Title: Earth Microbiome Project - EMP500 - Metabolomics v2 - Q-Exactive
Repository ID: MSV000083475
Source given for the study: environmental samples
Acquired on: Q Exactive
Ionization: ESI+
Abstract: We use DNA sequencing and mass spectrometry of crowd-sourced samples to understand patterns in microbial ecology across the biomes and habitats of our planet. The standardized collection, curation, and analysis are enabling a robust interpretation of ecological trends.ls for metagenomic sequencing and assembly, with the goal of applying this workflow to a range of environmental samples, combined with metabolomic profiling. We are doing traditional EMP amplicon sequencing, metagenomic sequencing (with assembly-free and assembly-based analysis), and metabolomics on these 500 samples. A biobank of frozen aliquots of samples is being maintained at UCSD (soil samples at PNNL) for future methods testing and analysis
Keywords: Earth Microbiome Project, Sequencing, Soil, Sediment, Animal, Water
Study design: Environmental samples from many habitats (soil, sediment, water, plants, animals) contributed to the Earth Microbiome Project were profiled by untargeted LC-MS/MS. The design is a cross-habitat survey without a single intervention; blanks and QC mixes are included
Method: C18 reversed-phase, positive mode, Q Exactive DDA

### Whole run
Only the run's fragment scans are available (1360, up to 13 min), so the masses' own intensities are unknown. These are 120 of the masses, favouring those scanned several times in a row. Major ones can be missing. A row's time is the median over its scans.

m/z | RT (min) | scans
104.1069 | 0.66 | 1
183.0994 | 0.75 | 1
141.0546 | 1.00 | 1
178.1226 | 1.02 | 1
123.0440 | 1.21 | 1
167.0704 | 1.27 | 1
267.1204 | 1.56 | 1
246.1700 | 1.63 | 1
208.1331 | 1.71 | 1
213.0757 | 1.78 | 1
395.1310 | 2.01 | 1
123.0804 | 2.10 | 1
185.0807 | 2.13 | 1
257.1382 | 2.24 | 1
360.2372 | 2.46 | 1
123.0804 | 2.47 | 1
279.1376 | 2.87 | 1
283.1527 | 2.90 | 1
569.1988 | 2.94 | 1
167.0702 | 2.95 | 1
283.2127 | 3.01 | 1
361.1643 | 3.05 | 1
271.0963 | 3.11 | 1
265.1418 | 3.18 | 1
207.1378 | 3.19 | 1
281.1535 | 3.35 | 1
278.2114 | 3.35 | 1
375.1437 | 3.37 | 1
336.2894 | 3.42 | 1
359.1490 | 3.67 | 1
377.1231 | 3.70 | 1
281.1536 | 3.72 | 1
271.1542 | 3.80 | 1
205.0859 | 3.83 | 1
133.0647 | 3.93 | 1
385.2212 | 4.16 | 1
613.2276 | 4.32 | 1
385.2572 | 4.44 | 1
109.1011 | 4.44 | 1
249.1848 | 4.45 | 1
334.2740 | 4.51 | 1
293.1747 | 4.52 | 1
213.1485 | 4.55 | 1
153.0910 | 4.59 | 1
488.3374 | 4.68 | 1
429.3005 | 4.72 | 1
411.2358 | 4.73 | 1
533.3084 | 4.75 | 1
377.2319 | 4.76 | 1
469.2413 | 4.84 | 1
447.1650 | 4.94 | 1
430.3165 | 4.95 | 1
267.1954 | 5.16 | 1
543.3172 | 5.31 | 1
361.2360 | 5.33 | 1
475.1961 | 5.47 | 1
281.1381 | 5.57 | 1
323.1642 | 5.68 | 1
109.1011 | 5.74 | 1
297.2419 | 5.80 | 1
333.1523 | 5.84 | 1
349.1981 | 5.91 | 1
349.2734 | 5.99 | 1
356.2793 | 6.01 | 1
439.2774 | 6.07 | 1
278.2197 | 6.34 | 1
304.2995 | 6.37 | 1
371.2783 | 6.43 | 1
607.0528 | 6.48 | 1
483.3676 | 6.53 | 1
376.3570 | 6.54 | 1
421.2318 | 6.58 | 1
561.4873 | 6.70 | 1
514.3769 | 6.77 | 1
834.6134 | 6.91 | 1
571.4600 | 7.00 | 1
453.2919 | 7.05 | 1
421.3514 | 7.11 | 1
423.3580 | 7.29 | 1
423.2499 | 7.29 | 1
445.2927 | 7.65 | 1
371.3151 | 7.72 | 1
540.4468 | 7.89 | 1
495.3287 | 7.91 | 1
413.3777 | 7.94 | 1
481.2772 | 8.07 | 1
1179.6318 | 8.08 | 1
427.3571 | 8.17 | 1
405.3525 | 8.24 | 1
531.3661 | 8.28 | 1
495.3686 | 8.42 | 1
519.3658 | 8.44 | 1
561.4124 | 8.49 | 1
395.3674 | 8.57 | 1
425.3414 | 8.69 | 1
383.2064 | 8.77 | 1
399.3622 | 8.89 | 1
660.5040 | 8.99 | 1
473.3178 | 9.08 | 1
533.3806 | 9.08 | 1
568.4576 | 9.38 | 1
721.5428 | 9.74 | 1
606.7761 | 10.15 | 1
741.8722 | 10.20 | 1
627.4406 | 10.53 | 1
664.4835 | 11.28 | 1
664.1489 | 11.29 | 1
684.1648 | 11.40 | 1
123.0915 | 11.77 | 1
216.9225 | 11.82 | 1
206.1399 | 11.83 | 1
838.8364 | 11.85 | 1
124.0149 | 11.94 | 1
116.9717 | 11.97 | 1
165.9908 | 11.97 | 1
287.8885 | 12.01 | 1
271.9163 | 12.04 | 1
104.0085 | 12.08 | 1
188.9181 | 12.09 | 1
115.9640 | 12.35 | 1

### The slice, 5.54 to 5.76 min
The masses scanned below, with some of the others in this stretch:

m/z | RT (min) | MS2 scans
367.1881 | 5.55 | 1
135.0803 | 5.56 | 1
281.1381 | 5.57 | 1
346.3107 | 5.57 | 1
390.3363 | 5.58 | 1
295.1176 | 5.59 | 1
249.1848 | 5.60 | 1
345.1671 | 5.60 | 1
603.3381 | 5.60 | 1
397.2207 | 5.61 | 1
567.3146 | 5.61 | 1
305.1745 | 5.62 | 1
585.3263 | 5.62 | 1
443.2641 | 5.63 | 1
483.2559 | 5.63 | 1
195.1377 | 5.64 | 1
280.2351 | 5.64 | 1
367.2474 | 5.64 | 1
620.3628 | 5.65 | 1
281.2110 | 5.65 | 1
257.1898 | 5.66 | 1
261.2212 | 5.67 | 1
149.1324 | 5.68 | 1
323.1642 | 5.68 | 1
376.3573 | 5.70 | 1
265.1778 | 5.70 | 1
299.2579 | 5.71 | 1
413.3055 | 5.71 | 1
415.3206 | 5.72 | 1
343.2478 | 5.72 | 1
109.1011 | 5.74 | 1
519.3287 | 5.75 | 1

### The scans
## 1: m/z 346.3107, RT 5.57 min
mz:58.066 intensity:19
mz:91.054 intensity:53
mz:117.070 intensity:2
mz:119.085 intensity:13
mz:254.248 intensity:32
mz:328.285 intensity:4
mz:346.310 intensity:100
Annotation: [M]+ of C23H40NO; a weak lead is CC(=O)CCCCCCCCCCCC[N+](C)(C)Cc1ccccc1 or something close to it.
Peak formulas, by exact mass: 346.310 C23H40NO+ (precursor); 254.248 C16H32NO+ loss of C7H8; 119.085 C9H11+; 117.070 C9H9+; 91.054 C7H7+; 58.066 C3H8N+

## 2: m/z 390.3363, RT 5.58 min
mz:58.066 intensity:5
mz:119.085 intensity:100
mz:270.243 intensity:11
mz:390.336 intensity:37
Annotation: Likely formula C25H44NO2 ([M]+, ion C25H44NO2+).
Peak formulas, by exact mass: 390.336 C25H44NO2+ (precursor); 270.243 C16H32NO2+; 119.085 C9H11+; 58.066 C3H8N+
Structure candidates for C25H44NO2 [M]+, most likely first: CCc1ccc(C[N+](C)(C)CCCCCCCCCCCCCC(=O)O)cc1 (in silico) (0.15); none of these (0.85)

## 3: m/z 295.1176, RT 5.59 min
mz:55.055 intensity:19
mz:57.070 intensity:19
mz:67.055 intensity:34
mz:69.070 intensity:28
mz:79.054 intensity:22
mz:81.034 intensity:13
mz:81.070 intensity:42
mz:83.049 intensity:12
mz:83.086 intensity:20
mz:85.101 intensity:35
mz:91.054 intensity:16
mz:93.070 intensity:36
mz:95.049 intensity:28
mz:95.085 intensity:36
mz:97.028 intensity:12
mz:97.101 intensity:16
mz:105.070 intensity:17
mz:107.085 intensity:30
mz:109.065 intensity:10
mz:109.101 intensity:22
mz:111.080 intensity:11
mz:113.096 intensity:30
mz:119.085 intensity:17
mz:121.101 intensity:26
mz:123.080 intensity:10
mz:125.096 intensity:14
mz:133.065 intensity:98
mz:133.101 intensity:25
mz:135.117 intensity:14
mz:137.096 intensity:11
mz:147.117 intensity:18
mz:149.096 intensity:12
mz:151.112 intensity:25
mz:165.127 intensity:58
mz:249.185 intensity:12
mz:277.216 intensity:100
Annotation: The ion is C15H19O6+.
Peak formulas, by exact mass: 165.127 C11H17O+; 151.112 C10H15O+; 149.096 C10H13O+; 147.117 C11H15+; 137.096 C9H13O+; 135.117 C10H15+; 133.101 C10H13+; 133.065 C9H9O+; 125.096 C8H13O+; 123.080 C8H11O+; 119.085 C9H11+; 113.096 C7H13O+; 111.080 C7H11O+; 109.101 C8H13+; 109.065 C7H9O+; 107.085 C8H11+; 105.070 C8H9+; 97.101 C7H13+; 97.028 C5H5O2+; 95.085 C7H11+; 95.049 C6H7O+; 93.070 C7H9+; 91.054 C7H7+; 85.101 C6H13+; 83.086 C6H11+; 83.049 C5H7O+; 81.070 C6H9+; 81.034 C5H5O+; 79.054 C6H7+; 69.070 C5H9+; 67.055 C5H7+; 57.070 C4H9+; 55.055 C4H7+

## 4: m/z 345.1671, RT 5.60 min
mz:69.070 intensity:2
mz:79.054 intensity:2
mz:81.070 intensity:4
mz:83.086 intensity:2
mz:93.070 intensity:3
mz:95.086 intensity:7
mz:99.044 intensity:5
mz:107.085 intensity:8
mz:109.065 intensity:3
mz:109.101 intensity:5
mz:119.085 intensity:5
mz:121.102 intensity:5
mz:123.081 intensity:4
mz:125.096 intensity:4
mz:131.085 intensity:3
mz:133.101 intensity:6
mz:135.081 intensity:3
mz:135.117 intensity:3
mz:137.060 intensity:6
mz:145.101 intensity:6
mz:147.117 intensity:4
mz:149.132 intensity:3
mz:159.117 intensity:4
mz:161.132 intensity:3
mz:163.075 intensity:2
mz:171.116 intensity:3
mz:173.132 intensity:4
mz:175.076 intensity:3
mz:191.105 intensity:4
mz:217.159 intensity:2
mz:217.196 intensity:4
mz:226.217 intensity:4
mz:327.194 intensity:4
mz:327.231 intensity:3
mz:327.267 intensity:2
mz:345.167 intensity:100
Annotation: Tentative composition C18H26NaO5+.
Peak formulas, by exact mass: 345.167 C18H26NaO5+ (precursor); 217.196 C16H25+; 217.159 C15H21O+; 191.105 C10H16NaO2+; 175.076 C11H11O2+; 173.132 C13H17+; 171.116 C13H15+; 163.075 C10H11O2+; 161.132 C12H17+; 159.117 C12H15+; 149.132 C11H17+; 147.117 C11H15+; 145.101 C11H13+; 137.060 C8H9O2+; 135.117 C10H15+; 135.081 C9H11O+; 133.101 C10H13+; 131.085 C10H11+; 125.096 C8H13O+; 123.081 C8H11O+; 119.085 C9H11+; 109.101 C8H13+; 109.065 C7H9O+; 107.085 C8H11+; 99.044 C5H7O2+; 95.086 C7H11+; 93.070 C7H9+; 83.086 C6H11+; 81.070 C6H9+; 79.054 C6H7+; 69.070 C5H9+

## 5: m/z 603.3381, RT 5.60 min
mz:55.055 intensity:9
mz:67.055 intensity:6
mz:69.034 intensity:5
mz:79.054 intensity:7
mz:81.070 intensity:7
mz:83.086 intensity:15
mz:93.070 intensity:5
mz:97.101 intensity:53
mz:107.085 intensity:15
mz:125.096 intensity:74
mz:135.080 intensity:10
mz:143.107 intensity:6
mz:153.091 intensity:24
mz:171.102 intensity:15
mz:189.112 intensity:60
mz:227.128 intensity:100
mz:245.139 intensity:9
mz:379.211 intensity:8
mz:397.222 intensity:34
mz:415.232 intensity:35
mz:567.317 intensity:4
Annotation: Tentative composition C30H51O12+.
Peak formulas, by exact mass: 567.317 C30H47O10+ loss of 2 H2O; 415.232 C21H35O8+; 397.222 C21H33O7+; 379.211 C21H31O6+; 245.139 C12H21O5+; 227.128 C12H19O4+; 189.112 C9H17O4+; 171.102 C9H15O3+; 153.091 C9H13O2+; 143.107 C8H15O2+; 135.080 C9H11O+; 125.096 C8H13O+; 107.085 C8H11+; 97.101 C7H13+; 93.070 C7H9+; 83.086 C6H11+; 81.070 C6H9+; 79.054 C6H7+; 69.034 C4H5O+; 67.055 C5H7+; 55.055 C4H7+

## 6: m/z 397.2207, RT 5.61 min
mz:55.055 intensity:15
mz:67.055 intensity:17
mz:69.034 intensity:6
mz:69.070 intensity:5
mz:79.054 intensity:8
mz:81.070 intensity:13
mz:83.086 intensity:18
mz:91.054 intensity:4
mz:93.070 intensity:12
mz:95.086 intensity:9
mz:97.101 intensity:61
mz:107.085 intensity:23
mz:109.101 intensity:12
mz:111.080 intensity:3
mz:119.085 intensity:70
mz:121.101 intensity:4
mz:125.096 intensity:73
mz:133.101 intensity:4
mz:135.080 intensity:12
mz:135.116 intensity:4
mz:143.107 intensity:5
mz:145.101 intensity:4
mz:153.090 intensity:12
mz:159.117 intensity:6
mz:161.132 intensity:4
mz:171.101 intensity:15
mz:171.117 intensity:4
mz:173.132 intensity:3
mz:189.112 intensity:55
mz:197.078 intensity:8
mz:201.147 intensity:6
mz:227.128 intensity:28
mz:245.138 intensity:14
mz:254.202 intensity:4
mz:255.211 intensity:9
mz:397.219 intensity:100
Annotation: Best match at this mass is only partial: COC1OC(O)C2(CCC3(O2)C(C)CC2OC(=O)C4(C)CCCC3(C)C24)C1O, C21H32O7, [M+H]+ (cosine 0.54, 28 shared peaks). Formula candidates: C21H33O7+ 0.36. Fragments with one fitting formula: 171.117 C13H15+, 171.101 C9H15O3+, 161.132 C12H17+, 159.117 C12H15+, 145.101 C11H13+, 143.107 C8H15O2+, 135.116 C10H15+, 135.080 C9H11O+, 133.101 C10H13+, 125.096 C8H13O+, 119.085 C9H11+, 109.101 C8H13+, 107.085 C8H11+, 97.101 C7H13+, 95.086 C7H11+, 93.070 C7H9+, 91.054 C7H7+, 83.086 C6H11+, 81.070 C6H9+, 79.054 C6H7+, 69.070 C5H9+, 69.034 C4H5O+, 67.055 C5H7+, 55.055 C4H7+.

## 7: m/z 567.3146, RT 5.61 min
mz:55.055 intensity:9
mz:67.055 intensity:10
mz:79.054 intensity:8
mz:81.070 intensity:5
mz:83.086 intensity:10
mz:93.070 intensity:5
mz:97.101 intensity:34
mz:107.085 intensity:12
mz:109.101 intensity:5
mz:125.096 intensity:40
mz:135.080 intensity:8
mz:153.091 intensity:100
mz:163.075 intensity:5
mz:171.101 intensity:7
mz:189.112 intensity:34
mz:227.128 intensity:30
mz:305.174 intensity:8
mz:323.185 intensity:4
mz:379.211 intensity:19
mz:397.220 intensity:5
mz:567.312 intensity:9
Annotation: Tentative composition C30H47O10+. This ion alone may not settle the call.
Peak formulas, by exact mass: 567.312 C30H47O10+ (precursor); 379.211 C21H31O6+; 323.185 C18H27O5+; 305.174 C18H25O4+; 227.128 C12H19O4+; 189.112 C9H17O4+; 171.101 C9H15O3+; 163.075 C10H11O2+; 153.091 C9H13O2+; 135.080 C9H11O+; 125.096 C8H13O+; 109.101 C8H13+; 107.085 C8H11+; 97.101 C7H13+; 93.070 C7H9+; 83.086 C6H11+; 81.070 C6H9+; 79.054 C6H7+; 67.055 C5H7+; 55.055 C4H7+

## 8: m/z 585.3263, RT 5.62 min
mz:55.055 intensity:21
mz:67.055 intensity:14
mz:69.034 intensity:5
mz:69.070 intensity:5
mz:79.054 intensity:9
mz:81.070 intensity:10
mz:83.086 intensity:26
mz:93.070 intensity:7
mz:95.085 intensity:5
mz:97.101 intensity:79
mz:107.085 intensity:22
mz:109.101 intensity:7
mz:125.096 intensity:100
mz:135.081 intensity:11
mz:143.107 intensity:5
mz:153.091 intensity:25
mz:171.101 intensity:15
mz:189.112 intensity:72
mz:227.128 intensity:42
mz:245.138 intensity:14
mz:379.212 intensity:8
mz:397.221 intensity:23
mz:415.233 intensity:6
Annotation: Tentative composition C30H49O11+.
Peak formulas, by exact mass: 415.233 C21H35O8+; 397.221 C21H33O7+; 379.212 C21H31O6+; 245.138 C12H21O5+; 227.128 C12H19O4+; 189.112 C9H17O4+; 171.101 C9H15O3+; 153.091 C9H13O2+; 143.107 C8H15O2+; 135.081 C9H11O+; 125.096 C8H13O+; 109.101 C8H13+; 107.085 C8H11+; 97.101 C7H13+; 95.085 C7H11+; 93.070 C7H9+; 83.086 C6H11+; 81.070 C6H9+; 79.054 C6H7+; 69.070 C5H9+; 69.034 C4H5O+; 67.055 C5H7+; 55.055 C4H7+

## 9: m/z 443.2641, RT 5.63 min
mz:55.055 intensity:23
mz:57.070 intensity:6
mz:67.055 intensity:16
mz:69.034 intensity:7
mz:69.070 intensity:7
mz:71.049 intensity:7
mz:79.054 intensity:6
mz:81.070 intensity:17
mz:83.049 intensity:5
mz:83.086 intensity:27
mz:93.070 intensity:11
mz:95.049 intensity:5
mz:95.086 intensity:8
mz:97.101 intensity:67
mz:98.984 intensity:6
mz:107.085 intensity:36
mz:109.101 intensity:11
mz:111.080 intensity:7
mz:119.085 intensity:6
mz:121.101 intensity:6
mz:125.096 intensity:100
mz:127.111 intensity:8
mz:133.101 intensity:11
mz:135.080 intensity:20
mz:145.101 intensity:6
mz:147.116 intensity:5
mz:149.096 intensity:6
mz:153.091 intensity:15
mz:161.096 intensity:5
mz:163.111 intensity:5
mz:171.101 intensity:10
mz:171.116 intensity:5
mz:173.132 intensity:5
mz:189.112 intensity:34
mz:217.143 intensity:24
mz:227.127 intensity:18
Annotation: Tentative composition C23H39O8+.
Peak formulas, by exact mass: 227.127 C12H19O4+; 217.143 C11H21O4+; 189.112 C9H17O4+; 173.132 C13H17+; 171.101 C9H15O3+; 163.111 C11H15O+; 161.096 C11H13O+; 153.091 C9H13O2+; 149.096 C10H13O+; 147.116 C11H15+; 145.101 C11H13+; 135.080 C9H11O+; 133.101 C10H13+; 127.111 C8H15O+; 125.096 C8H13O+; 119.085 C9H11+; 111.080 C7H11O+; 109.101 C8H13+; 107.085 C8H11+; 97.101 C7H13+; 95.086 C7H11+; 95.049 C6H7O+; 93.070 C7H9+; 83.086 C6H11+; 83.049 C5H7O+; 81.070 C6H9+; 79.054 C6H7+; 71.049 C4H7O+; 69.070 C5H9+; 69.034 C4H5O+; 67.055 C5H7+; 57.070 C4H9+; 55.055 C4H7+

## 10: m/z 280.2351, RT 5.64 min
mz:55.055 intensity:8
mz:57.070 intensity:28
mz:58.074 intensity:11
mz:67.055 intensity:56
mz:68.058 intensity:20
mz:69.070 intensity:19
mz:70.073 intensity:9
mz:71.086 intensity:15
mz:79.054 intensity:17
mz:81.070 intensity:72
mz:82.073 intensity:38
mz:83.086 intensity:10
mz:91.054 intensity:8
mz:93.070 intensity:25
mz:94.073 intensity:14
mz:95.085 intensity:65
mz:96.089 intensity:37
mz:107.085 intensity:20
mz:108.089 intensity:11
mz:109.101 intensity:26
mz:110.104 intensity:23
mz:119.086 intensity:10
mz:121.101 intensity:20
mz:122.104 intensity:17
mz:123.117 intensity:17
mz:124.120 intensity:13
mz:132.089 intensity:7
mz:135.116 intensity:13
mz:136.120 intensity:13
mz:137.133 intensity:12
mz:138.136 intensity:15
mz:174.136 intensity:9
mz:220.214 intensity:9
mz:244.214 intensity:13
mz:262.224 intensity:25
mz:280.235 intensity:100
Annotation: The ion is C18H31O2+. What was isolated is the M+1 isotope of that ion.

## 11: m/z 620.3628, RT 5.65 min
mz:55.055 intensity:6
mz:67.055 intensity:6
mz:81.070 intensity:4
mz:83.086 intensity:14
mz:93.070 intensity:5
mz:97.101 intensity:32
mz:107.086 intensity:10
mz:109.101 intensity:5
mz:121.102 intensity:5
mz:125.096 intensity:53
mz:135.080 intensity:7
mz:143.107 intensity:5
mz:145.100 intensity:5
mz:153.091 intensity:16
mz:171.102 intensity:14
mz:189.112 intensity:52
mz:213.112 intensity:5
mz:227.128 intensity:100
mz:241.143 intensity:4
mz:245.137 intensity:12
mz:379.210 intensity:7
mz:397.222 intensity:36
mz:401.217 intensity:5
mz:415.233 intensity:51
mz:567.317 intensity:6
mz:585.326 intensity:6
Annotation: Tentative composition C30H54NO12+.
Peak formulas, by exact mass: 585.326 C30H49O11+ loss of H2O + NH3; 567.317 C30H47O10+ loss of 2 H2O + NH3; 415.233 C21H35O8+; 401.217 C20H33O8+; 397.222 C21H33O7+; 245.137 C12H21O5+; 241.143 C13H21O4+; 227.128 C12H19O4+; 213.112 C11H17O4+; 189.112 C9H17O4+; 171.102 C9H15O3+; 153.091 C9H13O2+; 145.100 C11H13+; 143.107 C8H15O2+; 135.080 C9H11O+; 125.096 C8H13O+; 109.101 C8H13+; 107.086 C8H11+; 97.101 C7H13+; 93.070 C7H9+; 83.086 C6H11+; 81.070 C6H9+; 67.055 C5H7+; 55.055 C4H7+

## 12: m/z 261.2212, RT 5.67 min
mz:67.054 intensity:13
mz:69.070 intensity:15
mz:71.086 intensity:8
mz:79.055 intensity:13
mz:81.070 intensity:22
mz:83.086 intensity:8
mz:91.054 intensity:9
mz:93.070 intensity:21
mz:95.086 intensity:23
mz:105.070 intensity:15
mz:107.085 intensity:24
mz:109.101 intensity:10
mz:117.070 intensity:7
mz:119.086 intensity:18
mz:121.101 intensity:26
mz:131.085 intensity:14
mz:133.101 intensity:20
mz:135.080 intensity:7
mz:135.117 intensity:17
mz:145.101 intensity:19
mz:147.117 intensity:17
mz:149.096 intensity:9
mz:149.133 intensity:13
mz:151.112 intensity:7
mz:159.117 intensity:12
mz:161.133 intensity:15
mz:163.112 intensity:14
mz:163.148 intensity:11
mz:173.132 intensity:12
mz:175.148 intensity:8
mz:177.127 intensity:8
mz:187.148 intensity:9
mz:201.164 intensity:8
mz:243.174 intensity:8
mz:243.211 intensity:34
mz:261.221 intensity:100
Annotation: Tentatively the lipid FA 18:3 (C18H30O2, [M+H-H2O]+).
Peak formulas, by exact mass: 261.221 C18H29O+ (precursor); 243.211 C18H27+ loss of H2O; 201.164 C15H21+ loss of C3H8O; 187.148 C14H19+ loss of C4H10O; 177.127 C12H17O+ loss of C6H12; 175.148 C13H19+ loss of C5H10O; 173.132 C13H17+ loss of C5H12O; 163.148 C12H19+ loss of C6H10O; 163.112 C11H15O+ loss of C7H14; 161.133 C12H17+; 159.117 C12H15+; 151.112 C10H15O+; 149.133 C11H17+; 149.096 C10H13O+; 147.117 C11H15+; 145.101 C11H13+; 135.117 C10H15+; 135.080 C9H11O+; 133.101 C10H13+; 131.085 C10H11+; 119.086 C9H11+; 117.070 C9H9+; 109.101 C8H13+; 107.085 C8H11+; 105.070 C8H9+; 95.086 C7H11+; 93.070 C7H9+; 91.054 C7H7+; 83.086 C6H11+; 81.070 C6H9+; 79.055 C6H7+; 71.086 C5H11+; 69.070 C5H9+; 67.054 C5H7+

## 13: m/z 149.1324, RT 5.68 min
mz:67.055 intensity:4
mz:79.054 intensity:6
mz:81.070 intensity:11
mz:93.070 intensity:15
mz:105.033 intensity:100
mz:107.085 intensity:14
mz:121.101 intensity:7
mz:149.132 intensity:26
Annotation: The ion is C11H17+.

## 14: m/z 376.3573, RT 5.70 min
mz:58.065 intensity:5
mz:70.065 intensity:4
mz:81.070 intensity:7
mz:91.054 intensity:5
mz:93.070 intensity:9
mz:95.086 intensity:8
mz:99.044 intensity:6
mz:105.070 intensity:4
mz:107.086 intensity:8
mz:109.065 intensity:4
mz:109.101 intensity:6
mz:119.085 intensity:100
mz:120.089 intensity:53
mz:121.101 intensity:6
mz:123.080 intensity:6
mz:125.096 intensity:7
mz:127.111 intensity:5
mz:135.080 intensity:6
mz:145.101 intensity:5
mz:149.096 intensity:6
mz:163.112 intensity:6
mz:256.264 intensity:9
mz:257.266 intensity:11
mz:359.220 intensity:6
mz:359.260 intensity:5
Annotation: Tentative composition C25H46NO+.
Peak formulas, by exact mass: 256.264 C16H34NO+; 163.112 C11H15O+; 149.096 C10H13O+; 145.101 C11H13+; 135.080 C9H11O+; 127.111 C8H15O+; 125.096 C8H13O+; 123.080 C8H11O+; 119.085 C9H11+; 109.101 C8H13+; 109.065 C7H9O+; 107.086 C8H11+; 105.070 C8H9+; 95.086 C7H11+; 93.070 C7H9+; 91.054 C7H7+; 81.070 C6H9+; 70.065 C4H8N+; 58.065 C3H8N+

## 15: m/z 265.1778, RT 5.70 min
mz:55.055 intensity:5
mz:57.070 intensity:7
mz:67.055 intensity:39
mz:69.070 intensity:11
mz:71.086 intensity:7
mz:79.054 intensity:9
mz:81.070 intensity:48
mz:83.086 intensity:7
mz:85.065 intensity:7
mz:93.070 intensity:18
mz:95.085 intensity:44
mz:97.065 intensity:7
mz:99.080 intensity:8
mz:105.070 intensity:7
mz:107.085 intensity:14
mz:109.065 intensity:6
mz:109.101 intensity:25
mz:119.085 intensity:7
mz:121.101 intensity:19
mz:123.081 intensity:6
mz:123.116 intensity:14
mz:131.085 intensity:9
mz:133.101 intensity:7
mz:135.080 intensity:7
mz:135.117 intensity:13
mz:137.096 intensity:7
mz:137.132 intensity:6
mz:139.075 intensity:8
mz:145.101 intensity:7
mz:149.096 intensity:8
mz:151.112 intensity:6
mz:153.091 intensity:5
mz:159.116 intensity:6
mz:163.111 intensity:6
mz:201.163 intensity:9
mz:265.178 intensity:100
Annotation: Formula candidates: C14H26NaO3+ 0.08. Fragments with one fitting formula: 163.111 C11H15O+, 159.116 C12H15+, 153.091 C9H13O2+, 137.132 C10H17+, 137.096 C9H13O+, 135.117 C10H15+, 135.080 C9H11O+, 133.101 C10H13+, 131.085 C10H11+, 123.116 C9H15+, 119.085 C9H11+, 109.101 C8H13+, 109.065 C7H9O+, 107.085 C8H11+, 99.080 C6H11O+, 97.065 C6H9O+, 95.085 C7H11+, 85.065 C5H9O+, 83.086 C6H11+, 81.070 C6H9+, 71.086 C5H11+, 69.070 C5H9+, 67.055 C5H7+.

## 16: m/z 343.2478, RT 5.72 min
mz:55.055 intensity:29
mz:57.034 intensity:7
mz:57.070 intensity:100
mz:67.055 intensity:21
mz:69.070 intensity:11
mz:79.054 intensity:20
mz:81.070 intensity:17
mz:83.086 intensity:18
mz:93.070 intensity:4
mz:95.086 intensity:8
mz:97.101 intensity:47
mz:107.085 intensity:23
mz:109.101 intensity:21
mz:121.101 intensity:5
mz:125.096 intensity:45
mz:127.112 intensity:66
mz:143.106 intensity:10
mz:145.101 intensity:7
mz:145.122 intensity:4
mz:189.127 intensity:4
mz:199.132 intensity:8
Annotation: The ion is C19H35O5+.
Peak formulas, by exact mass: 199.132 C11H19O3+; 145.122 C8H17O2+; 145.101 C11H13+; 143.106 C8H15O2+; 127.112 C8H15O+; 125.096 C8H13O+; 109.101 C8H13+; 107.085 C8H11+; 97.101 C7H13+; 95.086 C7H11+; 93.070 C7H9+; 83.086 C6H11+; 81.070 C6H9+; 79.054 C6H7+; 69.070 C5H9+; 67.055 C5H7+; 57.070 C4H9+; 57.034 C3H5O+; 55.055 C4H7+

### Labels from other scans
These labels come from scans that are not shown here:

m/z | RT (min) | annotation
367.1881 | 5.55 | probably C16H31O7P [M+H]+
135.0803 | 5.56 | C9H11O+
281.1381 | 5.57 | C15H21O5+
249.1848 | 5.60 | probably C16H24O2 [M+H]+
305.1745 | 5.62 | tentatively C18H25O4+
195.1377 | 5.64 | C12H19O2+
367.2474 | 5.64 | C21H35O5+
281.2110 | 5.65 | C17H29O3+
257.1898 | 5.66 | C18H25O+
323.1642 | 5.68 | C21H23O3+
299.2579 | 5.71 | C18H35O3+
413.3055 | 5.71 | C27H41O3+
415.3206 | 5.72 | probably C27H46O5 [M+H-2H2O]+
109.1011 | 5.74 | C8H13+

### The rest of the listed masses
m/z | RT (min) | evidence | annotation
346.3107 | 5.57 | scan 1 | tentatively CC(=O)CCCCCCCCCCCC[N+](C)(C)Cc1ccccc1 or an isomer, C23H40NO [M]+, usually a lab contaminant
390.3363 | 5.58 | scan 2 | probably C25H44NO2 [M]+
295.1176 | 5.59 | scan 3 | C15H19O6+
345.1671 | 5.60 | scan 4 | tentatively C18H26NaO5+
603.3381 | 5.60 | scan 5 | tentatively C30H51O12+
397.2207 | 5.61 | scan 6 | unknown
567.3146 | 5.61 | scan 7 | tentatively C30H47O10+
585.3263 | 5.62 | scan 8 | tentatively C30H49O11+
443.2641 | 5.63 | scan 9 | tentatively C23H39O8+
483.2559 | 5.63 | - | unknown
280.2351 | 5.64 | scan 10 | perhaps an isotope peak of C18H31O2+
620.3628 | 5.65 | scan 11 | tentatively C30H54NO12+
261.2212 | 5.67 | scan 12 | tentatively FA 18:3, C18H30O2 [M+H-H2O]+
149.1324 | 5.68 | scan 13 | probably C11H17+
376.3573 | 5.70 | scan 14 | tentatively C25H46NO+
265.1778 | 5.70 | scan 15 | unknown
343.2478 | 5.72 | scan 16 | C19H35O5+
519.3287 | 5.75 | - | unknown